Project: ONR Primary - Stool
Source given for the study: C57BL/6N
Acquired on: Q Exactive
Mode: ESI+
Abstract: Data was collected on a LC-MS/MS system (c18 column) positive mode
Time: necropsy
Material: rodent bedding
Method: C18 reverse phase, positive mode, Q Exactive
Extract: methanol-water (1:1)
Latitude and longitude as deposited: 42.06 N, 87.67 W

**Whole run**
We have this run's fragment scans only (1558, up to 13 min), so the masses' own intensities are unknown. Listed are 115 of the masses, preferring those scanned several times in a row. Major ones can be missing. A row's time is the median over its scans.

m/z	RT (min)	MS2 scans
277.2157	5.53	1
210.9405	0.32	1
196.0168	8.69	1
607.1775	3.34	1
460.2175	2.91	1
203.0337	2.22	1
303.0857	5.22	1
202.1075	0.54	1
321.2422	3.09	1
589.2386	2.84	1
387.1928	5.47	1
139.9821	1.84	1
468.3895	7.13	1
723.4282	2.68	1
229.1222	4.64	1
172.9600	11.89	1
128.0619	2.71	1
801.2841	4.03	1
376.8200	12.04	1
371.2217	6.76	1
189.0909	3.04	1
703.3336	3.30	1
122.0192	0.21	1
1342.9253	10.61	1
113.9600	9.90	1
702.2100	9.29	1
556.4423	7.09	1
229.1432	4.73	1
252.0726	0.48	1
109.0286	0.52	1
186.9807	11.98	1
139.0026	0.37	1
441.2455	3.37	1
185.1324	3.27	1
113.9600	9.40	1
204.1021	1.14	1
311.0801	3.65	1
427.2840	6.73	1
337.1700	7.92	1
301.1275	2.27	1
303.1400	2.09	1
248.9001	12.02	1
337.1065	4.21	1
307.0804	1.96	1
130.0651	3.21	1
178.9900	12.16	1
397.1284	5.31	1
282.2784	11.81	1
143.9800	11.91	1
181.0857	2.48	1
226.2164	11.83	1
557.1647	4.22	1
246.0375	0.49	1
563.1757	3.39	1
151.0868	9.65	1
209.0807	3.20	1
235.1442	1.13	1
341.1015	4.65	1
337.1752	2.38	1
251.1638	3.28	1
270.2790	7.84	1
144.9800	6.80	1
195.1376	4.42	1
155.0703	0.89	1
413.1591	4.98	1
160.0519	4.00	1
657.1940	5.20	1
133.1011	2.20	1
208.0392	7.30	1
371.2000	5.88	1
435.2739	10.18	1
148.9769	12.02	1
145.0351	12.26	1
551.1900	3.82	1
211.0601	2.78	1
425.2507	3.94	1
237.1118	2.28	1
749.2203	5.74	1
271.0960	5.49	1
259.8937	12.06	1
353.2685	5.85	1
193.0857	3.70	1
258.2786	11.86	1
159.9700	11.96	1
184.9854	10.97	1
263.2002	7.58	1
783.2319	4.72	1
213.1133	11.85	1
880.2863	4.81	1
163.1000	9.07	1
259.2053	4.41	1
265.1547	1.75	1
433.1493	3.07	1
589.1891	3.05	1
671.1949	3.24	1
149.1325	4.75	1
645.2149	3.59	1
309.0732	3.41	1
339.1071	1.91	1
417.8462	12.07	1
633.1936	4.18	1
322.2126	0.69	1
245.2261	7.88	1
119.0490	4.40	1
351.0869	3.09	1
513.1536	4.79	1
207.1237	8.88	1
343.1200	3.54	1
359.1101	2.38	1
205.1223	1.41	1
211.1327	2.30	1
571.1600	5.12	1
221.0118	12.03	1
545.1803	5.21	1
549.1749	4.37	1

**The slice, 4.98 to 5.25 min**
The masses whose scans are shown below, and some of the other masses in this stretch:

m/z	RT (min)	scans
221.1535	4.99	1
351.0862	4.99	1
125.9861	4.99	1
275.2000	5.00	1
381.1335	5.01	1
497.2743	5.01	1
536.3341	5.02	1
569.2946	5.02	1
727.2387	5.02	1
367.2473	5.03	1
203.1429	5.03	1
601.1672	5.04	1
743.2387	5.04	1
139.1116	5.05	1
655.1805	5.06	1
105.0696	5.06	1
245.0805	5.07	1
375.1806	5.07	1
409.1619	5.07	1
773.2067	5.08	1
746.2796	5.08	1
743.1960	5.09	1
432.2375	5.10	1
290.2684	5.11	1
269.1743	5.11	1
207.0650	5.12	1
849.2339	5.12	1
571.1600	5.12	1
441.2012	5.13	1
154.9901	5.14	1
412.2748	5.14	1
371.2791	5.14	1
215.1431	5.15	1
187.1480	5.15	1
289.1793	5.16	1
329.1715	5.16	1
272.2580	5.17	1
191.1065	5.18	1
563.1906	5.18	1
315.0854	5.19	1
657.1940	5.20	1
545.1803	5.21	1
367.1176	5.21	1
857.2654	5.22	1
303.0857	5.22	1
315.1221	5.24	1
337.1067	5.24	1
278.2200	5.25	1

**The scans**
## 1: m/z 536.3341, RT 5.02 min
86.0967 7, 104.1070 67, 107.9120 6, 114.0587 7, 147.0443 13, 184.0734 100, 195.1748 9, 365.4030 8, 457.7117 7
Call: Tentatively the lipid LPC 18:2;O (C26H50NO8P, [M+H]+). Estimated probability 0.92.
Annotated peaks: 86.0967 C5H12N+ | 104.1070 C5H14NO+ | 147.0443 C9H7O2+ | 184.0734 C5H15NO4P+ | 195.1748 C13H23O+

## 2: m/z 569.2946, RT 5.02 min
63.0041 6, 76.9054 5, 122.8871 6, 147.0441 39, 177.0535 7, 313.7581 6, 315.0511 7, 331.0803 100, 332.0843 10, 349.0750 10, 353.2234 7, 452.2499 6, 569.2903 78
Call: Ranked ion formulas (unconfirmed): C28H42N4NaO7+ 0.08.

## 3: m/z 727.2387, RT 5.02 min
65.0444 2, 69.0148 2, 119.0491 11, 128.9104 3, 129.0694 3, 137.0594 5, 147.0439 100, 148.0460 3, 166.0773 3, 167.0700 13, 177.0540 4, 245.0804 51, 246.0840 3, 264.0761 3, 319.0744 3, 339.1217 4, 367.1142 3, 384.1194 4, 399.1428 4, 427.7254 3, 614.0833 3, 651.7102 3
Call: C40H39O13+; most likely C40H38O13 as [M+H]+. No structure assigned. Estimated probability 0.71.
Possible structures for C40H38O13 [M+H]+ (probability): COc1cc(C2OC(c3cc(OC)c(O)c(OC)c3)C(COC(=O)C=Cc3ccc(O)cc3)C2COC(=O)C=Cc2ccc(O)cc2)cc(C=O)c1O (0.10) | something else (0.90)
Annotated peaks: 119.0491 C8H7O+ | 137.0594 C8H9O2+ | 147.0439 C9H7O2+ | 167.0700 C9H11O3+ | 245.0804 C14H13O4+ | 399.1428 C22H23O7+

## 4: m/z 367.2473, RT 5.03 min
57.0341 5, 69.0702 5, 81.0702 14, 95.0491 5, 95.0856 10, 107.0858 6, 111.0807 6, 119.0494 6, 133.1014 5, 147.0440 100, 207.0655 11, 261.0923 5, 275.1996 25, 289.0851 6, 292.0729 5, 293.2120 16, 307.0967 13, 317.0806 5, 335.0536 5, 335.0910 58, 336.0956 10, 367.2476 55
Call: Ion formula C21H35O5+; adduct and structure open. This scan alone may not settle the call. Estimated probability 0.95.
Annotated peaks: 57.0341 C3H5O+ | 69.0702 C5H9+ | 81.0702 C6H9+ | 95.0491 C6H7O+ | 95.0856 C7H11+ | 107.0858 C8H11+ | 111.0807 C7H11O+ | 119.0494 C8H7O+ | 133.1014 C10H13+ | 147.0440 C9H7O2+ | 275.1996 C18H27O2+ | 293.2120 C18H29O3+ | 367.2476 precursor

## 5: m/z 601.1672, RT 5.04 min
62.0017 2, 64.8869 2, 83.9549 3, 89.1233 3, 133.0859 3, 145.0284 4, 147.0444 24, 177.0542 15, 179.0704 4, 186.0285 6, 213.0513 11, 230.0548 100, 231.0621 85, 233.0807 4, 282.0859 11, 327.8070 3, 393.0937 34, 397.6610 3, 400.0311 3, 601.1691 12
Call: Not annotated.

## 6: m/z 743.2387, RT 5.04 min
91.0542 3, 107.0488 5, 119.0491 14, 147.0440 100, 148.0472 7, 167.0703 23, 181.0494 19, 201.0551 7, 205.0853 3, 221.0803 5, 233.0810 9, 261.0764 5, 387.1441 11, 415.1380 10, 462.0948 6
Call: Ion C33H43O19+; neutral C33H42O19, RDBE 13; structure open.
Annotated peaks: 107.0488 C7H7O+ | 119.0491 C8H7O+ | 147.0440 C9H7O2+ | 167.0703 C9H11O3+ | 181.0494 C9H9O4+ | 201.0551 C12H9O3+ | 221.0803 C12H13O4+ | 233.0810 C13H13O4+ | 261.0764 C14H13O5+ | 387.1441 C21H23O7+ | 415.1380 C22H23O8+

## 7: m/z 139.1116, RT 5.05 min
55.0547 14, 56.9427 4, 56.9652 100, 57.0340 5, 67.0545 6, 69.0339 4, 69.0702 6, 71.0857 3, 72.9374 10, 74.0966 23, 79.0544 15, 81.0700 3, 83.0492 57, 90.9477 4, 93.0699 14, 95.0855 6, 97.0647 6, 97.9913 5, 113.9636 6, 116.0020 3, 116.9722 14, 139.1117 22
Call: C9H15O+; most likely C9H14O as [M+H]+. No structure assigned. Much of the strong signal is not assigned to this ion.

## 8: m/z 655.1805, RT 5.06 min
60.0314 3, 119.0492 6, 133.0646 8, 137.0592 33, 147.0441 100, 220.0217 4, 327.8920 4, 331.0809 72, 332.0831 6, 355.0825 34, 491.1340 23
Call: C36H31O12+; most likely C36H30O12 as [M+H]+. No structure assigned. Estimated probability 0.70.
Annotated peaks: 119.0492 C8H7O+ | 133.0646 C9H9O+ | 137.0592 C8H9O2+ | 147.0441 C9H7O2+ | 331.0809 C17H15O7+ | 491.1340 C27H23O9+

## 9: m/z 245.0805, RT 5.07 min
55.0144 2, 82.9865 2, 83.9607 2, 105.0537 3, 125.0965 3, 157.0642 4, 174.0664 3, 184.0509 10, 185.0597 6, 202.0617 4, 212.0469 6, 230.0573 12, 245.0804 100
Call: C14H13O4+; most likely C14H12O4 as [M+H]+. No structure assigned. Estimated probability 0.87.
Annotated peaks: 157.0642 C11H9O+ | 184.0509 C12H8O2+• | 185.0597 C12H9O2+ | 202.0617 C12H10O3+• | 212.0469 C13H8O3+• | 230.0573 C13H10O4+• | 245.0804 precursor

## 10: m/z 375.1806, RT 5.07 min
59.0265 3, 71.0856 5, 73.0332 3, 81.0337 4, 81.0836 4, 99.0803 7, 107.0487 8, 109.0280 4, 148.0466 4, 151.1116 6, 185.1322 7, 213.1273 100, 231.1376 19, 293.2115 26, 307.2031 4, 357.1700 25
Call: Ion formula C21H27O6+; adduct and structure open. Estimated probability 0.99.
Annotated peaks: 71.0856 C5H11+ | 81.0337 C5H5O+ | 99.0803 C6H11O+ | 107.0487 C7H7O+ | 109.0280 C6H5O2+ | 151.1116 C10H15O+ | 185.1322 C14H17+ | 213.1273 C15H17O+ | 231.1376 C15H19O2+ | 357.1700 C21H25O5+

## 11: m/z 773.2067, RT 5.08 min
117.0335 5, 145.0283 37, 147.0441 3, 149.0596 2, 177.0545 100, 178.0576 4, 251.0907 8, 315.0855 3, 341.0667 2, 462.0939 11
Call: Ion formula probably C40H37O16+. Estimated probability 0.52.
Annotated peaks: 117.0335 C8H5O+ | 145.0283 C9H5O2+ | 177.0545 C10H9O3+ | 251.0907 C13H15O5+ | 462.0939 C25H18O9+•

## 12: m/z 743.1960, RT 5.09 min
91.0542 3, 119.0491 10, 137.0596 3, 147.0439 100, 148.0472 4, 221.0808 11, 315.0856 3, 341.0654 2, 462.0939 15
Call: Ion formula probably C39H35O15+. Estimated probability 0.58.
Annotated peaks: 119.0491 C8H7O+ | 147.0439 C9H7O2+ | 221.0808 C12H13O4+ | 462.0939 C25H18O9+•

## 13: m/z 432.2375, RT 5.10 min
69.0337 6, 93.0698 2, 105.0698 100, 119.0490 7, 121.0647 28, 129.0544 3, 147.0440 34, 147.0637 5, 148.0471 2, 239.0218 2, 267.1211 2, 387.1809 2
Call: C24H34NO6+; most likely C24H30O6 as [M+NH4]+. No structure assigned. Estimated probability 0.95.
Annotated peaks: 69.0337 C4H5O+ | 105.0698 C8H9+ | 119.0490 C8H7O+ | 121.0647 C8H9O+ | 147.0440 C9H7O2+

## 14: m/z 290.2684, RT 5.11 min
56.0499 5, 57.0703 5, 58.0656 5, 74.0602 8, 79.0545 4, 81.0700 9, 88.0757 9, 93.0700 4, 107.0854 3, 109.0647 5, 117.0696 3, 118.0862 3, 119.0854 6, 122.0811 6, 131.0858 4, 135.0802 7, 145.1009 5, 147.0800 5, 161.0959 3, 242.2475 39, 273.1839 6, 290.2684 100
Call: Ion formula probably C16H36NO3+. Estimated probability 0.74.
Possible structures for C16H32O3 [M+NH4]+ (probability): 16-hydroxypalmitic acid, O=C(O)CCCCCCCCCCCCCCCO (0.10) | hydroxyhexadecanoate, CCCCCCCCCCCCCCC(O)C(=O)O (0.05) | something else (0.85)
Annotated peaks: 56.0499 C3H6N+ | 57.0703 C4H9+ | 58.0656 C3H8N+ | 74.0602 C3H8NO+ | 79.0545 C6H7+ | 81.0700 C6H9+ | 88.0757 C4H10NO+ | 93.0700 C7H9+ | 107.0854 C8H11+ | 109.0647 C7H9O+ | 118.0862 C5H12NO2+ | 119.0854 C9H11+ | 122.0811 C4H12NO3+ | 242.2475 C15H32NO+ | 290.2684 precursor

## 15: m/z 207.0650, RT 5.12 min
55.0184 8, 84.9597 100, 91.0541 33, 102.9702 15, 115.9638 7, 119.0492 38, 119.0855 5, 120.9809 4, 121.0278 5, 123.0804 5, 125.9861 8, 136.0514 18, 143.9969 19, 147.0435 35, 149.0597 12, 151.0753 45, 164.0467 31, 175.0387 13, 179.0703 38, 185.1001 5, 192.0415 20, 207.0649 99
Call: Ion formula probably C11H11O4+. Estimated probability 0.71.
Annotated peaks: 55.0184 C3H3O+ | 91.0541 C7H7+ | 119.0492 C8H7O+ | 119.0855 C9H11+ | 121.0278 C7H5O2+ | 123.0804 C8H11O+ | 136.0514 C8H8O2+• | 147.0435 C9H7O2+ | 149.0597 C9H9O2+ | 151.0753 C9H11O2+ | 164.0467 C9H8O3+• | 175.0387 C10H7O3+ | 179.0703 C10H11O3+ | 192.0415 C10H8O4+• | 207.0649 precursor

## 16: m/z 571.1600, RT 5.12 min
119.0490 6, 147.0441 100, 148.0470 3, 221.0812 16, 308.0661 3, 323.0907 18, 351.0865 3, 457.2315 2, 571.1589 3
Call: Ion formula probably C32H27O10+. Estimated probability 0.79.
Annotated peaks: 119.0490 C8H7O+ | 147.0441 C9H7O2+ | 221.0812 C12H13O4+ | 323.0907 C19H15O5+ | 571.1589 precursor

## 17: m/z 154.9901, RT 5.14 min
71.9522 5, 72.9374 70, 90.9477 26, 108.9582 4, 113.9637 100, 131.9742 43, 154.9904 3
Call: Likely inorganic or metal-containing ion. Estimated probability 0.80.

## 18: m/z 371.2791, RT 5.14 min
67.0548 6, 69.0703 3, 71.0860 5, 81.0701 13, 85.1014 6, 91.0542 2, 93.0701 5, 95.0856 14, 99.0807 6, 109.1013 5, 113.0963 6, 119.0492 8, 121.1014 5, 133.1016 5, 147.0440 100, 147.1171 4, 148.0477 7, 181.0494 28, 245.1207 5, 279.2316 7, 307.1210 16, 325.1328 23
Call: Ion formula C21H39O5+; adduct and structure open. This scan alone may not settle the call. Estimated probability 0.94.
Annotated peaks: 67.0548 C5H7+ | 71.0860 C5H11+ | 81.0701 C6H9+ | 85.1014 C6H13+ | 93.0701 C7H9+ | 95.0856 C7H11+ | 99.0807 C6H11O+ | 109.1013 C8H13+ | 113.0963 C7H13O+ | 119.0492 C8H7O+ | 121.1014 C9H13+ | 133.1016 C10H13+ | 147.0440 C9H7O2+ | 147.1171 C11H15+ | 279.2316 C18H31O2+

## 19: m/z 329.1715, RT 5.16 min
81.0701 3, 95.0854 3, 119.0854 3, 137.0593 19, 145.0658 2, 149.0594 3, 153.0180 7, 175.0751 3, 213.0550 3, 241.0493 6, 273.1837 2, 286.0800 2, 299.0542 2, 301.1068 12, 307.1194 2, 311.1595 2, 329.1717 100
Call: Ion formula probably C18H26NaO4+. Estimated probability 0.70.
Annotated peaks: 81.0701 C6H9+ | 95.0854 C7H11+ | 119.0854 C9H11+ | 137.0593 C8H9O2+ | 149.0594 C9H9O2+ | 153.0180 C7H5O4+ | 175.0751 C11H11O2+ | 329.1717 precursor

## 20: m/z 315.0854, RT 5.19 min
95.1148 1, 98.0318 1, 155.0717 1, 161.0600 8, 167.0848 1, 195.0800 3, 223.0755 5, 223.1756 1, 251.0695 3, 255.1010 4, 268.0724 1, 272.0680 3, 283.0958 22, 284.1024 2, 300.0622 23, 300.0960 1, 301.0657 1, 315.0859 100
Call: C17H15O6+; most likely C17H14O6 as [M+H]+. No structure assigned. Estimated probability 0.92.
Annotated peaks: 161.0600 C10H9O2+ | 195.0800 C14H11O+ | 223.0755 C15H11O2+ | 251.0695 C16H11O3+ | 272.0680 C15H12O5+• | 300.0622 C16H12O6+• | 315.0859 precursor

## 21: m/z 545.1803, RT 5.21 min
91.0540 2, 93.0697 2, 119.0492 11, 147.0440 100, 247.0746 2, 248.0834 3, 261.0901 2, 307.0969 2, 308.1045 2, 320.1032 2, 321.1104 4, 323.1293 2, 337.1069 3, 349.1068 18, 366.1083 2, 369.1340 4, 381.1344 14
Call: Ion formula C31H29O9+; adduct and structure open. Estimated probability 0.92.
Annotated peaks: 119.0492 C8H7O+ | 147.0440 C9H7O2+ | 349.1068 C21H17O5+ | 381.1344 C22H21O6+

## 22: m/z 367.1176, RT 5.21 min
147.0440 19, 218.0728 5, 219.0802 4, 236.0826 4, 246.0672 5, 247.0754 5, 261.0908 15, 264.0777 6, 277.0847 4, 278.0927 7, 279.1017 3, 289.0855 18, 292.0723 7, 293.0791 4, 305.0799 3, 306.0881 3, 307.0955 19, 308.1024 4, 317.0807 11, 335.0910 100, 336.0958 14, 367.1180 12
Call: Ion formula C21H19O6+; adduct and structure open. Estimated probability 0.99.
Annotated peaks: 147.0440 C9H7O2+ | 247.0754 C17H11O2+ | 261.0908 C18H13O2+ | 289.0855 C19H13O3+ | 307.0955 C19H15O4+ | 317.0807 C20H13O4+ | 335.0910 C20H15O5+ | 367.1180 precursor

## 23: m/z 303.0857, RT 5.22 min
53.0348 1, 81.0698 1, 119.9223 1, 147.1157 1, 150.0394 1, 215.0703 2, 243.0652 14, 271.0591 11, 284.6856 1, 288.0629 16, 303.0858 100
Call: C16H15O6+; most likely C16H14O6 as [M+H]+. No structure assigned. Estimated probability 0.96.
Annotated peaks: 81.0698 C6H9+ | 215.0703 C13H11O3+ | 243.0652 C14H11O4+ | 271.0591 C15H11O5+ | 288.0629 C15H12O6+• | 303.0858 precursor

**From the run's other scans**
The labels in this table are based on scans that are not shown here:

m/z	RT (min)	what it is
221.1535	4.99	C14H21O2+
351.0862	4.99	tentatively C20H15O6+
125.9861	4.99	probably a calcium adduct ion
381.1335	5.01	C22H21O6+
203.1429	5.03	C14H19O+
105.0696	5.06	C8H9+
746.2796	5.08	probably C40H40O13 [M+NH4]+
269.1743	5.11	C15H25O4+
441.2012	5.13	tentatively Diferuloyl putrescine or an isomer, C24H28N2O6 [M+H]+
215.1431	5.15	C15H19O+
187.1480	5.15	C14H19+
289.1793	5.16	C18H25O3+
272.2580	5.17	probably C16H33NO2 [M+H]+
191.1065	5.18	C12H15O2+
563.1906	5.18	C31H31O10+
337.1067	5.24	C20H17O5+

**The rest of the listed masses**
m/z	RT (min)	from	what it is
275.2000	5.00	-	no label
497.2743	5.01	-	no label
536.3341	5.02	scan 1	tentatively LPC 18:2;O, C26H50NO8P [M+H]+
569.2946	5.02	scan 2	no label
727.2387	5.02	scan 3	probably C40H38O13 [M+H]+
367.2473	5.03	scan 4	probably C21H35O5+
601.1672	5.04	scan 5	no label
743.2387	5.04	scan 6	C33H43O19+
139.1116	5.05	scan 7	probably C9H14O [M+H]+ (the spectrum may be mixed)
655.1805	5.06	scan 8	probably C36H30O12 [M+H]+
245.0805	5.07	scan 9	probably C14H12O4 [M+H]+
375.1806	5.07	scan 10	C21H27O6+
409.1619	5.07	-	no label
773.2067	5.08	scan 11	tentatively C40H37O16+
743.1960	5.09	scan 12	tentatively C39H35O15+
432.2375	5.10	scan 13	probably C24H30O6 [M+NH4]+
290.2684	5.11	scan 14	tentatively C16H36NO3+
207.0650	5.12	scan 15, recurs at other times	tentatively C11H11O4+ (perhaps background, or a peak's tail)
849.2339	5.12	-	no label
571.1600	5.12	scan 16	tentatively C32H27O10+
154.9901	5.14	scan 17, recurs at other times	probably an inorganic or metal-containing ion (perhaps background, or a peak's tail)
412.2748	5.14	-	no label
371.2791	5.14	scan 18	probably C21H39O5+
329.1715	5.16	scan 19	tentatively C18H26NaO4+
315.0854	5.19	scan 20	probably C17H14O6 [M+H]+
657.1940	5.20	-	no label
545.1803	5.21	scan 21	C31H29O9+
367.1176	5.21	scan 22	C21H19O6+
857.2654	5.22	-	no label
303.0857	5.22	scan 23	probably C16H14O6 [M+H]+
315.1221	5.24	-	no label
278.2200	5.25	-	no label